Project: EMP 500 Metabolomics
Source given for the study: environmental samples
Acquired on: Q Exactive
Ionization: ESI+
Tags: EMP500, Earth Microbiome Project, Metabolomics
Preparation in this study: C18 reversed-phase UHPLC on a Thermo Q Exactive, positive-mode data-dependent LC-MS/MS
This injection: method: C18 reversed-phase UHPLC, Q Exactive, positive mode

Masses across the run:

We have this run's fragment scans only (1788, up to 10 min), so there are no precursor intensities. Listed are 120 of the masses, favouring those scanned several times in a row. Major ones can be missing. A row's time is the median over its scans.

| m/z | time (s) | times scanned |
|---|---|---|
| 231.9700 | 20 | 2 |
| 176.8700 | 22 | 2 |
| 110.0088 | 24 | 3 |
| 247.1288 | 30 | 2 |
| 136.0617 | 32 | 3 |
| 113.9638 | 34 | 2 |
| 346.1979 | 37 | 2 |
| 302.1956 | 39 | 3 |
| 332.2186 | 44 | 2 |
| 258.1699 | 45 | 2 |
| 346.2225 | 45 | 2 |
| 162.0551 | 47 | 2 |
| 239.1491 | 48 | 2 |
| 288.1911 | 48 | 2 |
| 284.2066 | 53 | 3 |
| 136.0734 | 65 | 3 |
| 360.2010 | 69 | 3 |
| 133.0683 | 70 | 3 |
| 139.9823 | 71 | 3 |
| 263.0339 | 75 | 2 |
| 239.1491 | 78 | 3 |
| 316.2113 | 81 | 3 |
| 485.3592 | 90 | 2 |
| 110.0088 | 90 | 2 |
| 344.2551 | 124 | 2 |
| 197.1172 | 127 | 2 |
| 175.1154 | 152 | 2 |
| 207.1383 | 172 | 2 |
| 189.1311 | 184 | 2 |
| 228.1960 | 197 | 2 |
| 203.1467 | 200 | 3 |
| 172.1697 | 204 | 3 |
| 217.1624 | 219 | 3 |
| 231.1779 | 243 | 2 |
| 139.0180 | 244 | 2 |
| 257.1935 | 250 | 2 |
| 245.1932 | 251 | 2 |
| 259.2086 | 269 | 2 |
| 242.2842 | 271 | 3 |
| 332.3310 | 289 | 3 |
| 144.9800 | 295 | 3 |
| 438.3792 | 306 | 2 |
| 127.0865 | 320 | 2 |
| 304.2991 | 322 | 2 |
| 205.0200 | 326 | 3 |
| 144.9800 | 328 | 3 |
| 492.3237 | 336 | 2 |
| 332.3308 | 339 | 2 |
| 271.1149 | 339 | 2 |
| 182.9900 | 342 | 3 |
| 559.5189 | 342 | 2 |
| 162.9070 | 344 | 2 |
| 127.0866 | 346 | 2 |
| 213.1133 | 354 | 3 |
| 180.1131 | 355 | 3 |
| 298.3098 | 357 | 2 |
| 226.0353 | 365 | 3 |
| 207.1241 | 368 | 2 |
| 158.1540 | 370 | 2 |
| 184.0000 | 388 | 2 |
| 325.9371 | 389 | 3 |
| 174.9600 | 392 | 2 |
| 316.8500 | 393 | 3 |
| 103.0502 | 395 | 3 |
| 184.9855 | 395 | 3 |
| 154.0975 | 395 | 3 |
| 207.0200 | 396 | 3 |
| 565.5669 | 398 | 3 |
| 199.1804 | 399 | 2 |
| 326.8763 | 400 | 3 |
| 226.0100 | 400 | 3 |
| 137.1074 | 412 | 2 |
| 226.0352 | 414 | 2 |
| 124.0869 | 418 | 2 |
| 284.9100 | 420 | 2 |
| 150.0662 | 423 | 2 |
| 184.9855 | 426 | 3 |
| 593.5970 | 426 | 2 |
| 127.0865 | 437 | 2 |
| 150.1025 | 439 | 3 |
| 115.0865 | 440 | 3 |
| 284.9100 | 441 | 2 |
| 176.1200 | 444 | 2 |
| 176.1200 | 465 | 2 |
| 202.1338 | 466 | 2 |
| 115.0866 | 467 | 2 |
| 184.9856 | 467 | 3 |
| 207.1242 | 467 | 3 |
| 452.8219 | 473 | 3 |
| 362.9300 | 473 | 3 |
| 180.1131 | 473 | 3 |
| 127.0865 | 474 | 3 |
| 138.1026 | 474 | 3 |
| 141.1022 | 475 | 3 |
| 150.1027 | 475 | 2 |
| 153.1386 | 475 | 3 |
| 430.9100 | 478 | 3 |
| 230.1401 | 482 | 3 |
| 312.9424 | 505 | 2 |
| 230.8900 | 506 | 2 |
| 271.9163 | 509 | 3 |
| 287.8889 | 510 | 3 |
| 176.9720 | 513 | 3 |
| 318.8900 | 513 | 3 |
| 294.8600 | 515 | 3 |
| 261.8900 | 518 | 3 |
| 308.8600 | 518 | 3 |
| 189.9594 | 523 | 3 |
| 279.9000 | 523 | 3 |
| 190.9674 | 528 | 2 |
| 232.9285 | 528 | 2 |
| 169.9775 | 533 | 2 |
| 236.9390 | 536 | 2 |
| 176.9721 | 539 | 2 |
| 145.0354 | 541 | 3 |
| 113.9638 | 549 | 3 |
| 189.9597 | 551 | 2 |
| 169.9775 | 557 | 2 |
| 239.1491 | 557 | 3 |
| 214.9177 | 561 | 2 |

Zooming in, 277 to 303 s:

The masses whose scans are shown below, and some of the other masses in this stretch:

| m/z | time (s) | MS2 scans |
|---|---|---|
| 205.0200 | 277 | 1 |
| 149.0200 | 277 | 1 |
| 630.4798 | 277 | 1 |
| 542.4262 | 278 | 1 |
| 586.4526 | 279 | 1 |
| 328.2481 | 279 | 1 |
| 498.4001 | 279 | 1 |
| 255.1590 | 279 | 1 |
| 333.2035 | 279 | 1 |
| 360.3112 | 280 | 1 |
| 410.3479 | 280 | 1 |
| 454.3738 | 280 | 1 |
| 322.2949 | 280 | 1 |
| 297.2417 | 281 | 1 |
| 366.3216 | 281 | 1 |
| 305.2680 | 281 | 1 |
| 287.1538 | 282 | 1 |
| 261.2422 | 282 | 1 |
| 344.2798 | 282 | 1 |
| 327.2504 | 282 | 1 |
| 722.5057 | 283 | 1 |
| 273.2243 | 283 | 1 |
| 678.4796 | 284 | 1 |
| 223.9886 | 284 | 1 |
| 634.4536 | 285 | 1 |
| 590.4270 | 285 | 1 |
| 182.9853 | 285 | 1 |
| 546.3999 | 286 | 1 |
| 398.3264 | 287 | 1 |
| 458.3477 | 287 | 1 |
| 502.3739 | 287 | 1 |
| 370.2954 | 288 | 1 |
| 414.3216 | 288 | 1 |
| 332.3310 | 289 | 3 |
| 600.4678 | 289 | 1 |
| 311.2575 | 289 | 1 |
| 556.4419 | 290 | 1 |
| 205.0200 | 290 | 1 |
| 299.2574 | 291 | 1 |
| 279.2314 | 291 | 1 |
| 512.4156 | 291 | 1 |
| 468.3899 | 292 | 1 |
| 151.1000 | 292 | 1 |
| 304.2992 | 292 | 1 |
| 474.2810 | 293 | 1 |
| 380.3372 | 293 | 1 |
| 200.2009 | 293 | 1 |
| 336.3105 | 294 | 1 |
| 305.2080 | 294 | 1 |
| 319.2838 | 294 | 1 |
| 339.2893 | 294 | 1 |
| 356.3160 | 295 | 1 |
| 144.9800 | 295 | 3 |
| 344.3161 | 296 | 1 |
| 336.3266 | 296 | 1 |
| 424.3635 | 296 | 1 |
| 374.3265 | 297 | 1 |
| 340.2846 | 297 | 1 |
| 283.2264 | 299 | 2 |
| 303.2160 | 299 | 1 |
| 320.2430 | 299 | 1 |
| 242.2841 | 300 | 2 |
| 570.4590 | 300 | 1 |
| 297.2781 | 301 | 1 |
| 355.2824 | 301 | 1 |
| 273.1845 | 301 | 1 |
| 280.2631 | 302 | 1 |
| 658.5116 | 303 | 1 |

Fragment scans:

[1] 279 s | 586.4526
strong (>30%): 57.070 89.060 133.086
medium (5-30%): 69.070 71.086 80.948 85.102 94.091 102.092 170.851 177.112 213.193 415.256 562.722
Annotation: The ion is C29H64NO10+. Estimated probability 1.00. Class: Organooxygen compounds.
Peaks:
  415.256 C18H39O10+
  177.112 C8H17O4+
  133.086 C6H13O3+
  89.060 C4H9O2+
  85.102 C6H13+
  71.086 C5H11+
  69.070 C5H9+
  57.070 C4H9+

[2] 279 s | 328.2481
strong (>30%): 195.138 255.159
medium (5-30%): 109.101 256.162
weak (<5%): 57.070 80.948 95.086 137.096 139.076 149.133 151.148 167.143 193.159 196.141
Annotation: Ion C18H34NO4+, likely [M+NH4]+ of C18H30O4; structure open. Estimated probability 0.96.
Peaks:
  255.159 C14H23O4+
  195.138 C12H19O2+
  109.101 C8H13+

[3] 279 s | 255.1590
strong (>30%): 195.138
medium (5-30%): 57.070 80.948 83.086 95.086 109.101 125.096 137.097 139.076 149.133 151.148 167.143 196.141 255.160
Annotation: Ion C14H23O4+, likely [M+H]+ of C14H22O4; structure open. Estimated probability 0.90.
Peaks:
  255.160 precursor
  195.138 C12H19O2+
  167.143 C11H19O+
  151.148 C11H19+
  149.133 C11H17+
  139.076 C8H11O2+
  137.097 C9H13O+
  125.096 C8H13O+
  109.101 C8H13+
  95.086 C7H11+
  83.086 C6H11+
  57.070 C4H9+

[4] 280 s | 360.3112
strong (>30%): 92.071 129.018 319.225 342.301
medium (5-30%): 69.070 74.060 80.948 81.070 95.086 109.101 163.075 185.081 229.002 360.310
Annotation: Ion C20H42NO4+, likely [M+H]+ of C20H41NO4; structure open. Estimated probability 0.94.
Peaks:
  360.310 precursor
  342.301 C20H40NO3+
  109.101 C8H13+
  95.086 C7H11+
  92.071 C3H10NO2+
  81.070 C6H9+
  74.060 C3H8NO+
  69.070 C5H9+

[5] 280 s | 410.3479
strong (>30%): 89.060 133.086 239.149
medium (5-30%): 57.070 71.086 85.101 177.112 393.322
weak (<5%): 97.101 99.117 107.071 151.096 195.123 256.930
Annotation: Tentatively 2-[2-[2-[2-(2-undecoxyethoxy)ethoxy]ethoxy]ethoxy]ethanol, CCCCCCCCCCCOCCOCCOCCOCCOCCO or a related isomer (C21H44O6, [M+NH4]+). Estimated probability 0.58. Class: Organooxygen compounds.
Peaks:
  393.322 C21H45O6+
  239.149 C10H23O6+
  151.096 C6H15O4+
  85.101 C6H13+
  71.086 C5H11+
  57.070 C4H9+

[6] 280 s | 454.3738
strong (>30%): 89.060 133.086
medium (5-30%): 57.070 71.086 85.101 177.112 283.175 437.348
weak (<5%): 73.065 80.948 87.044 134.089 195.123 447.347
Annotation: Tentatively CCCCCCCCCCCOCCOCCOCCOCCOCCOCCO or a related isomer (C23H48O7, [M+NH4]+). Estimated probability 0.67. Class: Organooxygen compounds.
Peaks:
  437.348 C23H49O7+
  283.175 C12H27O7+
  177.112 C8H17O4+
  133.086 C6H13O3+
  89.060 C4H9O2+
  85.101 C6H13+
  71.086 C5H11+
  57.070 C4H9+

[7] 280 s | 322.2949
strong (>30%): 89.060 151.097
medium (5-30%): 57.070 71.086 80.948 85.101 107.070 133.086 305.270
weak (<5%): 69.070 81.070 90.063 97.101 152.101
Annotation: [M+NH4]+ of C17H36O4; probably 2-[2-(2-undecoxyethoxy)ethoxy]ethanol, CCCCCCCCCCCOCCOCCOCCO or a near isomer. Estimated probability 0.72. Class: Organooxygen compounds.
Peaks:
  305.270 C17H37O4+
  151.097 C6H15O4+
  107.070 C4H11O3+
  85.101 C6H13+
  71.086 C5H11+
  57.070 C4H9+

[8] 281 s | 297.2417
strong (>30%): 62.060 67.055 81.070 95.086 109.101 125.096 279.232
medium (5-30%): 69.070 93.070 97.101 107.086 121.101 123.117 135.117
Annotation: The ion is C18H33O3+. Estimated probability 1.00.
Peaks:
  279.232 C18H31O2+
  135.117 C10H15+
  125.096 C8H13O+
  123.117 C9H15+
  121.101 C9H13+
  109.101 C8H13+
  107.086 C8H11+
  97.101 C7H13+
  95.086 C7H11+
  93.070 C7H9+
  81.070 C6H9+
  69.070 C5H9+
  67.055 C5H7+

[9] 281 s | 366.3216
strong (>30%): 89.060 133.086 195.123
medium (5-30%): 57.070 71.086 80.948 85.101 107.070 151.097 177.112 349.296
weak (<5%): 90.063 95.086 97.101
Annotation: Ion C19H44NO5+, likely [M+NH4]+ of C19H40O5; structure open. Estimated probability 1.00. Class: Organooxygen compounds.
Structure candidates for C19H40O5 [M+NH4]+, most likely first:
  2-[2-[2-(2-undecoxyethoxy)ethoxy]ethoxy]ethanol, CCCCCCCCCCCOCCOCCOCCOCCO 0.50
  2-[2-[2-[2-(9-methyldecoxy)ethoxy]ethoxy]ethoxy]ethanol, CC(C)CCCCCCCCOCCOCCOCCOCCO 0.04
  other 0.46
Peaks:
  349.296 C19H41O5+
  195.123 C8H19O5+
  151.097 C6H15O4+
  107.070 C4H11O3+
  85.101 C6H13+
  71.086 C5H11+
  57.070 C4H9+

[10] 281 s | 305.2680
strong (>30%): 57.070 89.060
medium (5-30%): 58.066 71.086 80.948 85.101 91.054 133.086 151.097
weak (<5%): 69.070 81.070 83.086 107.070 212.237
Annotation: Appears at about the same time as scan 7, and the two masses fit one molecule, C17H36O4, as [M+NH4]+ there and [M+H]+ here. Tentatively 2-[2-(2-undecoxyethoxy)ethoxy]ethanol, CCCCCCCCCCCOCCOCCOCCO or a related isomer (C17H36O4, [M+H]+). Estimated probability 0.69. Class: Organooxygen compounds.
Peaks:
  151.097 C6H15O4+
  91.054 C7H7+
  85.101 C6H13+
  71.086 C5H11+
  57.070 C4H9+

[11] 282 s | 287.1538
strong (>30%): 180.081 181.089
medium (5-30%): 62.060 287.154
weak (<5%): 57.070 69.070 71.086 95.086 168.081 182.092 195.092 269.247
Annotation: Ion C20H19N2+, likely [M+H]+ of C20H18N2; structure open. Estimated probability 0.71.
Peaks:
  287.154 precursor
  181.089 C13H11N+•
  180.081 C13H10N+

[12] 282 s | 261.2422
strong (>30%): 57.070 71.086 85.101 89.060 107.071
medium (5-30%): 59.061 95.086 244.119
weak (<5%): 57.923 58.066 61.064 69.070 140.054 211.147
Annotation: [M+H]+ of C15H32O3; probably 2-(2-undecoxyethoxy)ethanol, CCCCCCCCCCCOCCOCCO or a near isomer. Estimated probability 0.74.
Peaks:
  107.071 C4H11O3+
  95.086 C7H11+
  85.101 C6H13+
  71.086 C5H11+
  57.070 C4H9+

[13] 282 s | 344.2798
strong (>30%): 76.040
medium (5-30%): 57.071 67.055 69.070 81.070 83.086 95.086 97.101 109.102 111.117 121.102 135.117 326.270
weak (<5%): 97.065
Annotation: The ion is C19H38NO4+. Estimated probability 1.00. Class: Carboxylic acids and derivatives.
Peaks:
  326.270 C19H36NO3+
  135.117 C10H15+
  121.102 C9H13+
  111.117 C8H15+
  109.102 C8H13+
  97.101 C7H13+
  95.086 C7H11+
  83.086 C6H11+
  81.070 C6H9+
  76.040 C2H6NO2+
  69.070 C5H9+
  67.055 C5H7+
  57.071 C4H9+

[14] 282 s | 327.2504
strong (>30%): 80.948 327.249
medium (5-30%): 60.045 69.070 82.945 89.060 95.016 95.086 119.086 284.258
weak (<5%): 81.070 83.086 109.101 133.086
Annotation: Appears at about the same time as scan 7, and the two masses fit one molecule, C17H36O4, as [M+NH4]+ there and [M+Na]+ here. The ion is then C17H36NaO4+.

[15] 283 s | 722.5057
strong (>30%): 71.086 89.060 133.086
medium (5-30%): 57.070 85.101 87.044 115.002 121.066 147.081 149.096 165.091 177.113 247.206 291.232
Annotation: Tentatively CCCCCCCCCc1ccc(OCCOCCOCCOCCOCCOCCOCCOCCOCCOCCOCCO)cc1 or a related isomer (C37H68O12, [M+NH4]+). Estimated probability 0.52. Class: Phenol ethers.
Structure candidates for C37H68O12 [M+NH4]+, most likely first:
  CCCCCCCCCc1ccc(OCCOCCOCCOCCOCCOCCOCCOCCOCCOCCOCCO)cc1 0.37
  CCCCCCC(C)(C)c1ccc(OCCOCCOCCOCCOCCOCCOCCOCCOCCOCCOCCO)cc1 0.11
  CCC(C)CCC(CC)c1ccc(OCCOCCOCCOCCOCCOCCOCCOCCOCCOCCOCCO)cc1 0.06
  other 0.46
Peaks:
  291.232 C19H31O2+
  247.206 C17H27O+
  177.113 C8H17O4+
  165.091 C10H13O2+
  149.096 C10H13O+
  147.081 C10H11O+
  133.086 C6H13O3+
  121.066 C8H9O+
  89.060 C4H9O2+
  87.044 C4H7O2+
  85.101 C6H13+
  71.086 C5H11+
  57.070 C4H9+

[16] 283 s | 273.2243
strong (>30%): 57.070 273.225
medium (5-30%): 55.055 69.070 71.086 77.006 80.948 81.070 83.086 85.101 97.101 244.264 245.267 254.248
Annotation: Fragments with one fitting formula: 97.101 C7H13+, 85.101 C6H13+, 83.086 C6H11+, 71.086 C5H11+, 69.070 C5H9+, 57.070 C4H9+, 55.055 C4H7+.

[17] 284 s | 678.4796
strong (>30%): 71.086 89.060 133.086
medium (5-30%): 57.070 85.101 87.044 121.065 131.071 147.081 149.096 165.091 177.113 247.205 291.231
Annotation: Ion C35H68NO11+, likely [M+NH4]+ of C35H64O11; structure open. Estimated probability 0.99. Class: Phenol ethers.
Structure candidates for C35H64O11 [M+NH4]+, most likely first:
  CCCCCCCCCc1ccc(OCCOCCOCCOCCOCCOCCOCCOCCOCCOCCO)cc1 0.29
  CCCCCCC(C)(C)c1ccc(OCCOCCOCCOCCOCCOCCOCCOCCOCCOCCO)cc1 0.14
  CC(C)C(C)CC(C)(C)c1ccc(OCCOCCOCCOCCOCCOCCOCCOCCOCCOCCO)cc1 0.06
  CC(C)CCCCCCc1ccc(OCCOCCOCCOCCOCCOCCOCCOCCOCCOCCO)cc1 0.03
  other 0.48
Peaks:
  291.231 C19H31O2+
  247.205 C17H27O+
  177.113 C8H17O4+
  165.091 C10H13O2+
  149.096 C10H13O+
  147.081 C10H11O+
  133.086 C6H13O3+
  131.071 C6H11O3+
  121.065 C8H9O+
  89.060 C4H9O2+
  87.044 C4H7O2+
  85.101 C6H13+
  71.086 C5H11+
  57.070 C4H9+

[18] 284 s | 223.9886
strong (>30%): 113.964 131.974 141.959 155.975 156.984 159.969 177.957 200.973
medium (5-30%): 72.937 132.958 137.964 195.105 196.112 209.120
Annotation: Likely inorganic or metal-containing ion. Estimated probability 0.80.

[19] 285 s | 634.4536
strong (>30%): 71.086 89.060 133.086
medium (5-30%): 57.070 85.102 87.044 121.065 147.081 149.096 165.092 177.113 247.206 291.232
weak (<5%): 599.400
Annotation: Nonoxynol-9, C33H60O10, [M+NH4]+, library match (level 2). SMILES CCCCCCCCCc1ccc(OCCOCCOCCOCCOCCOCCOCCOCCOCCO)cc1.
Peaks:
  291.232 C19H31O2+ from *CCOCCOc1ccc(CCCCCCCCC)cc1
  247.206 C17H27O+ from *CCOc1ccc(CCCCCCCCC)cc1
  177.113 C8H17O4+ from *CCOCCOCCOCCO
  165.092 C10H13O2+
  149.096 C10H13O+
  147.081 C10H11O+
  133.086 C6H13O3+ from *CCOCCOCCO
  121.065 C8H9O+
  89.060 C4H9O2+ from *CCOCCO
  87.044 C4H7O2+
  85.102 C6H13+ from *CCCCCC
  71.086 C5H11+ from *CCCCC
  57.070 C4H9+ from *CCCC

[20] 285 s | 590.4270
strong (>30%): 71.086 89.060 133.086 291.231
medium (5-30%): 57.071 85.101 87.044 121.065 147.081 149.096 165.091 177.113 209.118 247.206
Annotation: Tentatively CCCCCCCCCc1ccc(OCCOCCOCCOCCOCCOCCOCCOCCO)cc1 or a related isomer (C31H56O9, [M+NH4]+). Estimated probability 0.52.
Structure candidates for C31H56O9 [M+NH4]+, most likely first:
  CCCCCCCCCc1ccc(OCCOCCOCCOCCOCCOCCOCCOCCO)cc1 0.30
  CCCCCCC(C)(C)c1ccc(OCCOCCOCCOCCOCCOCCOCCOCCO)cc1 0.20
  other 0.50
Peaks:
  291.231 C19H31O2+
  247.206 C17H27O+
  209.118 C12H17O3+
  165.091 C10H13O2+
  149.096 C10H13O+
  147.081 C10H11O+
  121.065 C8H9O+
  87.044 C4H7O2+
  85.101 C6H13+
  71.086 C5H11+
  57.071 C4H9+

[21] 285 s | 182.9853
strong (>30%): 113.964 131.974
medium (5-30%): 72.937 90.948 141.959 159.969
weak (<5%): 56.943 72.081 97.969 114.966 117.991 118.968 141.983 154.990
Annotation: Likely inorganic or metal-containing ion. Estimated probability 0.80.

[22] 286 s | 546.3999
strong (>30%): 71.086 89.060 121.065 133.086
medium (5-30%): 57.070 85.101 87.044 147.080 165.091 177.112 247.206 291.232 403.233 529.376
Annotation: Tentatively CCCCCCCCCc1ccc(OCCOCCOCCOCCOCCOCCOCCO)cc1 or a related isomer (C29H52O8, [M+NH4]+). Estimated probability 0.52.
Structure candidates for C29H52O8 [M+NH4]+, most likely first:
  CCCCCCCCCc1ccc(OCCOCCOCCOCCOCCOCCOCCO)cc1 0.22
  CCCCCCC(C)(C)c1ccc(OCCOCCOCCOCCOCCOCCOCCO)cc1 0.18
  other 0.60
Peaks:
  529.376 C29H53O8+
  403.233 C20H35O8+
  291.232 C19H31O2+
  247.206 C17H27O+
  165.091 C10H13O2+
  147.080 C10H11O+
  121.065 C8H9O+
  87.044 C4H7O2+
  85.101 C6H13+
  71.086 C5H11+
  57.070 C4H9+

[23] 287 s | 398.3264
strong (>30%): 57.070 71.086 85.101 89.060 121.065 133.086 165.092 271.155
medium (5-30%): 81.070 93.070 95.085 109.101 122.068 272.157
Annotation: Ion C23H44NO4+, likely [M+NH4]+ of C23H40O4; structure open. Estimated probability 0.84. Class: Phenol ethers.
Peaks:
  165.092 C10H13O2+
  121.065 C8H9O+
  109.101 C8H13+
  95.085 C7H11+
  93.070 C7H9+
  85.101 C6H13+
  81.070 C6H9+
  71.086 C5H11+
  57.070 C4H9+

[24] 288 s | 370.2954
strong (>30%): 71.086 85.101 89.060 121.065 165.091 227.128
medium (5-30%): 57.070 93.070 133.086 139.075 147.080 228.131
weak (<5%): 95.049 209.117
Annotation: Ion C21H40NO4+, likely [M+NH4]+ of C21H36O4; structure open. Estimated probability 0.97. Class: Phenol ethers.
Structure candidates for C21H36O4 [M+NH4]+, most likely first:
  CCCCCCC(C)(C)c1ccc(OCCOCCOCCO)cc1 0.29
  other 0.71
Peaks:
  227.128 C12H19O4+
  165.091 C10H13O2+
  147.080 C10H11O+
  139.075 C8H11O2+
  121.065 C8H9O+
  93.070 C7H9+
  85.101 C6H13+
  71.086 C5H11+
  57.070 C4H9+

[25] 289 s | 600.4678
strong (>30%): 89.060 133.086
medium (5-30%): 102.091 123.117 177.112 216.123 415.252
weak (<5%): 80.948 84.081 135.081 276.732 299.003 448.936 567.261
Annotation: The ion is C30H66NO10+. Estimated probability 1.00.
Peaks:
  415.252 C18H39O10+
  216.123 C10H18NO4+
  177.112 C8H17O4+
  133.086 C6H13O3+
  123.117 C9H15+
  89.060 C4H9O2+

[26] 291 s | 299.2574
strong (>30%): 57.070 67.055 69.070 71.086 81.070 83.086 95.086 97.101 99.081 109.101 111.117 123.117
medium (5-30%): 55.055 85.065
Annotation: The ion is C18H35O3+. Estimated probability 1.00.
Peaks:
  123.117 C9H15+
  111.117 C8H15+
  109.101 C8H13+
  99.081 C6H11O+
  97.101 C7H13+
  95.086 C7H11+
  85.065 C5H9O+
  83.086 C6H11+
  81.070 C6H9+
  71.086 C5H11+
  69.070 C5H9+
  67.055 C5H7+
  57.070 C4H9+
  55.055 C4H7+

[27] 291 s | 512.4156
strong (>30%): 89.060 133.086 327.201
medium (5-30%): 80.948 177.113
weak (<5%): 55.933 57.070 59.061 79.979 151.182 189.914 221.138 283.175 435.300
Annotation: Ion C26H58NO8+, likely [M+NH4]+ of C26H54O8; structure open. Estimated probability 0.95. Class: Organooxygen compounds.
Peaks:
  327.201 C14H31O8+
  177.113 C8H17O4+
  133.086 C6H13O3+
  89.060 C4H9O2+

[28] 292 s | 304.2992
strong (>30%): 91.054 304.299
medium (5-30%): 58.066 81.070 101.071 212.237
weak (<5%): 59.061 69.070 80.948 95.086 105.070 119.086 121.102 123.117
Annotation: Benzododecinium, CCCCCCCCCCCC[N+](C)(C)Cc1ccccc1 or a close isomer (C21H38N, [M]+). Estimated probability 0.92.
Peaks:
  304.299 precursor
  212.237 C14H30N+
  123.117 C9H15+
  121.102 C9H13+
  119.086 C9H11+
  105.070 C8H9+
  95.086 C7H11+
  91.054 C7H7+
  81.070 C6H9+
  69.070 C5H9+
  58.066 C3H8N+

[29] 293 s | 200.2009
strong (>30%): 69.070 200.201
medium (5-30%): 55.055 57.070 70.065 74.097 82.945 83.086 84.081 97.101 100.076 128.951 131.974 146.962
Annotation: Ion C12H26NO+, likely [M+H]+ of C12H25NO; structure open. Estimated probability 0.98.
Peaks:
  200.201 precursor
  100.076 C5H10NO+
  97.101 C7H13+
  84.081 C5H10N+
  83.086 C6H11+
  74.097 C4H12N+
  70.065 C4H8N+
  69.070 C5H9+
  57.070 C4H9+
  55.055 C4H7+

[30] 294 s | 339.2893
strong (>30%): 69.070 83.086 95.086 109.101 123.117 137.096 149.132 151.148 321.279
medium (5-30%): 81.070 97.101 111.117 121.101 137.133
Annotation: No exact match. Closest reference: FA 18:1 ([M+H]+ 283.2632), shifted by +56.0262 (+C3H4O). Formula C21H38O3, [M+H]+. The formula is firmer than the structure.
Peaks:
  321.279 C21H37O2+
  151.148 C11H19+
  149.132 C11H17+
  137.133 C10H17+
  137.096 C9H13O+
  123.117 C9H15+
  121.101 C9H13+
  111.117 C8H15+
  109.101 C8H13+
  97.101 C7H13+
  95.086 C7H11+
  83.086 C6H11+
  81.070 C6H9+
  69.070 C5H9+

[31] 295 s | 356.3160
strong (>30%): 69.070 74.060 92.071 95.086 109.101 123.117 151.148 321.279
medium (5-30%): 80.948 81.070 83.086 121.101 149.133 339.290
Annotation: Comes out with scan 30, and together they fit one molecule, C21H38O3, as [M+H]+ there and [M+NH4]+ here. So this ion is probably C21H42NO3+.
Peaks:
  339.290 C21H39O3+
  321.279 C21H37O2+
  151.148 C11H19+
  149.133 C11H17+
  123.117 C9H15+
  121.101 C9H13+
  109.101 C8H13+
  95.086 C7H11+
  83.086 C6H11+
  81.070 C6H9+
  69.070 C5H9+

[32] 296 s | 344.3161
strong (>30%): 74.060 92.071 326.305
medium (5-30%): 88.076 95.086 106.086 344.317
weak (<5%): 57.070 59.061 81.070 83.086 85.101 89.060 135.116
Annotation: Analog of Thr-C17:0 (CCCCCCCCCCCCCCCCC(=O)NC(C(=O)O)C(C)O); mass difference -27.9949, -CO. Likely C20H41NO3, observed as [M+H]+. The scaffold is a hypothesis.
Peaks:
  344.317 precursor
  326.305 C20H40NO2+
  95.086 C7H11+
  92.071 C3H10NO2+
  85.101 C6H13+
  83.086 C6H11+
  81.070 C6H9+
  74.060 C3H8NO+

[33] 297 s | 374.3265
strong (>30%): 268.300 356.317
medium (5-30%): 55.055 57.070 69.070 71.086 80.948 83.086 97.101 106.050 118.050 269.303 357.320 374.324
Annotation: Ion C21H44NO4+, likely [M+H]+ of C21H43NO4; structure open. Estimated probability 0.98.
Peaks:
  374.324 precursor
  356.317 C21H42NO3+
  268.300 C18H38N+
  118.050 C4H8NO3+
  106.050 C3H8NO3+
  97.101 C7H13+
  83.086 C6H11+
  71.086 C5H11+
  69.070 C5H9+
  57.070 C4H9+
  55.055 C4H7+

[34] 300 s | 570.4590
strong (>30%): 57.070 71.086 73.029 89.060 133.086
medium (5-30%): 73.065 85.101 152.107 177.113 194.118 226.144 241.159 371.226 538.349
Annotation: The ion is C29H64NO9+. Estimated probability 1.00.
Peaks:
  371.226 C16H35O9+
  241.159 C17H21O+
  226.144 C12H20NO3+
  194.118 C11H16NO2+
  177.113 C8H17O4+
  152.107 C9H14NO+
  133.086 C6H13O3+
  89.060 C4H9O2+
  85.101 C6H13+
  73.065 C4H9O+
  73.029 C3H5O2+
  71.086 C5H11+
  57.070 C4H9+

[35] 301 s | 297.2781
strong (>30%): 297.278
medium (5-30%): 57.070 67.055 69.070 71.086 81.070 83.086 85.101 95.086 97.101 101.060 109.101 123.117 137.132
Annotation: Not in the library, but it fragments like FA 22:1 offset by -42.0470 = -C3H6. That gives C19H36O2 ([M+H]+). Most simply C3H6 fewer (shorter chain), position undetermined. The formula is firmer than the structure.
Peaks:
  297.278 precursor
  137.132 C10H17+
  123.117 C9H15+
  109.101 C8H13+
  97.101 C7H13+
  95.086 C7H11+
  85.101 C6H13+
  83.086 C6H11+
  81.070 C6H9+
  71.086 C5H11+
  69.070 C5H9+
  67.055 C5H7+
  57.070 C4H9+

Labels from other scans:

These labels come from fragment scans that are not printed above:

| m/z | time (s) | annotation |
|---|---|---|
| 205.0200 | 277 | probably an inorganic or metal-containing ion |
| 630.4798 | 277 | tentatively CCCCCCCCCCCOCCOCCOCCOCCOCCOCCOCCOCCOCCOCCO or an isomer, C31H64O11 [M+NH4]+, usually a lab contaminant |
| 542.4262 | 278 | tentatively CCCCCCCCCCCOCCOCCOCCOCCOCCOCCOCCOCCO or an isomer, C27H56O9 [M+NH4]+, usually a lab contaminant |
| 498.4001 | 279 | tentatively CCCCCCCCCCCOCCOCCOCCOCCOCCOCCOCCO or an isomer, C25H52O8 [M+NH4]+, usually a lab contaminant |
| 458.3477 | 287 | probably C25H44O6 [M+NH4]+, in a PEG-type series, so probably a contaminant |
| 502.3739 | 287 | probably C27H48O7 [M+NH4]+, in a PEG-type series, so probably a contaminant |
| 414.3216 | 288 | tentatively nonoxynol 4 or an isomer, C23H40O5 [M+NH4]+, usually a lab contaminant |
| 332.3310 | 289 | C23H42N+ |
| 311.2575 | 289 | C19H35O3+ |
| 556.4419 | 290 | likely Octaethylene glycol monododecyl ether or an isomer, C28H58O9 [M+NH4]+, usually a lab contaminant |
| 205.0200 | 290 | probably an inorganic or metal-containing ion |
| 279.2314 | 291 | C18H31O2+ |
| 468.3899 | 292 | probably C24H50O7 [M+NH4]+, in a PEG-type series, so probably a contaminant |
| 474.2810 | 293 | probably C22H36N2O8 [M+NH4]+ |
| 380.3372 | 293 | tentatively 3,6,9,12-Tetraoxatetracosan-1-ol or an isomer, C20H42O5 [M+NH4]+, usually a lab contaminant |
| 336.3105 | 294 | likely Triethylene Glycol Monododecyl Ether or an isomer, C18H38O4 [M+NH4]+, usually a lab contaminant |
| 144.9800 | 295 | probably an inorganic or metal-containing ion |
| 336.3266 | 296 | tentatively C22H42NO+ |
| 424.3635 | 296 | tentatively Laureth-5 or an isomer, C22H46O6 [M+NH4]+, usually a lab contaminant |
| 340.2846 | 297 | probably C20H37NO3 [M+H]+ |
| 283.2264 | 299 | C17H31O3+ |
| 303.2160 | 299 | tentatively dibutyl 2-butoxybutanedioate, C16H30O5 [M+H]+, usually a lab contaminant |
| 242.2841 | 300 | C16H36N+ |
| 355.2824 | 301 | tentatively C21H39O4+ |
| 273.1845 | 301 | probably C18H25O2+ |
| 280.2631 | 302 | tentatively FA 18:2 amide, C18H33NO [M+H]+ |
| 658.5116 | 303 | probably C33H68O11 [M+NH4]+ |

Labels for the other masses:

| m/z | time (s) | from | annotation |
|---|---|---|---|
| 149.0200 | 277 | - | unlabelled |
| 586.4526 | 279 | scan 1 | C29H64NO10+, in a PEG-type series, so probably a contaminant |
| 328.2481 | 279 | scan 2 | probably C18H30O4 [M+NH4]+ |
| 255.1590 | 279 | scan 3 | probably C14H22O4 [M+H]+ |
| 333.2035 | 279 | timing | probably [M+Na]+ of the molecule that gives 328.2481 (C18H30O4) |
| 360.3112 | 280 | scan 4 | probably C20H41NO4 [M+H]+ |
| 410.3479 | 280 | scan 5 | tentatively 2-[2-[2-[2-(2-undecoxyethoxy)ethoxy]ethoxy]ethoxy]ethanol or an isomer, C21H44O6 [M+NH4]+, usually a lab contaminant |
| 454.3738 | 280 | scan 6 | tentatively CCCCCCCCCCCOCCOCCOCCOCCOCCOCCO or an isomer, C23H48O7 [M+NH4]+, usually a lab contaminant |
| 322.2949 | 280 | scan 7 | likely 2-[2-(2-undecoxyethoxy)ethoxy]ethanol or an isomer, C17H36O4 [M+NH4]+, usually a lab contaminant |
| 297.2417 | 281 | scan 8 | C18H33O3+ |
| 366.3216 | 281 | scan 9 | probably C19H40O5 [M+NH4]+, in a PEG-type series, so probably a contaminant |
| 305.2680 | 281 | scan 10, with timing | probably [M+H]+ of the molecule that gives 322.2949 (likely 2-[2-(2-undecoxyethoxy)ethoxy]ethanol or an isomer), usually a lab contaminant |
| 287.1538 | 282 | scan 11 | probably C20H18N2 [M+H]+ |
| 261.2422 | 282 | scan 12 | likely 2-(2-undecoxyethoxy)ethanol or an isomer, C15H32O3 [M+H]+, usually a lab contaminant |
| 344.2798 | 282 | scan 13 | C19H38NO4+ |
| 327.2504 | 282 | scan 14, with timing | probably [M+Na]+ of the molecule that gives 322.2949 (likely 2-[2-(2-undecoxyethoxy)ethoxy]ethanol or an isomer), usually a lab contaminant |
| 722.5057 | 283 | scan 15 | tentatively CCCCCCCCCc1ccc(OCCOCCOCCOCCOCCOCCOCCOCCOCCOCCOCCO)cc1 or an isomer, C37H68O12 [M+NH4]+, usually a lab contaminant |
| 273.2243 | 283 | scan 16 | unlabelled |
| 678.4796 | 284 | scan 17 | probably C35H64O11 [M+NH4]+, in a PEG-type series, so probably a contaminant |
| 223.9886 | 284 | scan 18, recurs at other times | probably an inorganic or metal-containing ion (perhaps background, or a peak's tail) |
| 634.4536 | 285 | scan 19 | putatively Nonoxynol-9, C33H60O10 [M+NH4]+, usually a lab contaminant |
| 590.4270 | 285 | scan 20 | tentatively CCCCCCCCCc1ccc(OCCOCCOCCOCCOCCOCCOCCOCCO)cc1 or an isomer, C31H56O9 [M+NH4]+, usually a lab contaminant |
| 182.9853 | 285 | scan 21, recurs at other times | probably an inorganic or metal-containing ion (perhaps background, or a peak's tail) |
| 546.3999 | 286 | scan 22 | tentatively CCCCCCCCCc1ccc(OCCOCCOCCOCCOCCOCCOCCO)cc1 or an isomer, C29H52O8 [M+NH4]+, usually a lab contaminant |
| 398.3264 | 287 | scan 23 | probably C23H40O4 [M+NH4]+ |
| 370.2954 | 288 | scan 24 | probably C21H36O4 [M+NH4]+, in a PEG-type series, so probably a contaminant |
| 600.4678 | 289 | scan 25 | C30H66NO10+, in a PEG-type series, so probably a contaminant |
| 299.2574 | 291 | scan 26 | C18H35O3+ |
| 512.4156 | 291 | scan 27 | probably C26H54O8 [M+NH4]+, in a PEG-type series, so probably a contaminant |
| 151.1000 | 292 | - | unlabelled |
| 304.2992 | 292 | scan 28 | Benzododecinium or an isomer, C21H38N [M]+, usually a lab contaminant |
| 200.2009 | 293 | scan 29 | probably C12H25NO [M+H]+ |
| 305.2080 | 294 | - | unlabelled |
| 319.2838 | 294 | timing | probably [M+H]+ of the molecule that gives 336.3105 (likely Triethylene Glycol Monododecyl Ether or an isomer), usually a lab contaminant |
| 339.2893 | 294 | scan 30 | probably C21H38O3 [M+H]+ |
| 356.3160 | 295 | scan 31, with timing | probably [M+NH4]+ of the molecule that gives 339.2893 (C21H38O3) |
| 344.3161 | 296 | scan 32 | probably C20H41NO3 [M+H]+ |
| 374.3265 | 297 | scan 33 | probably C21H43NO4 [M+H]+ |
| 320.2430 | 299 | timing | probably [M+NH4]+ of the molecule that gives 303.2160 (tentatively dibutyl 2-butoxybutanedioate), usually a lab contaminant |
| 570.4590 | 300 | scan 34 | C29H64NO9+, in a PEG-type series, so probably a contaminant |
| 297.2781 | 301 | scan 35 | probably C19H36O2 [M+H]+ |

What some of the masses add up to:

- At 279 s, 2 masses probably come from one molecule, C18H30O4: 328.2481 [M+NH4]+ and 333.2035 [M+Na]+.
- At 280 s, 3 masses probably come from one molecule, likely 2-[2-(2-undecoxyethoxy)ethoxy]ethanol or an isomer (C17H36O4), usually a lab contaminant: 322.2949 [M+NH4]+, 305.2680 [M+H]+ and 327.2504 [M+Na]+.
- At 294 s, 2 masses probably come from one molecule, likely Triethylene Glycol Monododecyl Ether or an isomer (C18H38O4), usually a lab contaminant: 336.3105 [M+NH4]+ and 319.2838 [M+H]+.
- At 294 s, 2 masses probably come from one molecule, C21H38O3: 339.2893 [M+H]+ and 356.3160 [M+NH4]+.
- At 299 s, 2 masses probably come from one molecule, tentatively dibutyl 2-butoxybutanedioate (C16H30O5), usually a lab contaminant: 303.2160 [M+H]+ and 320.2430 [M+NH4]+.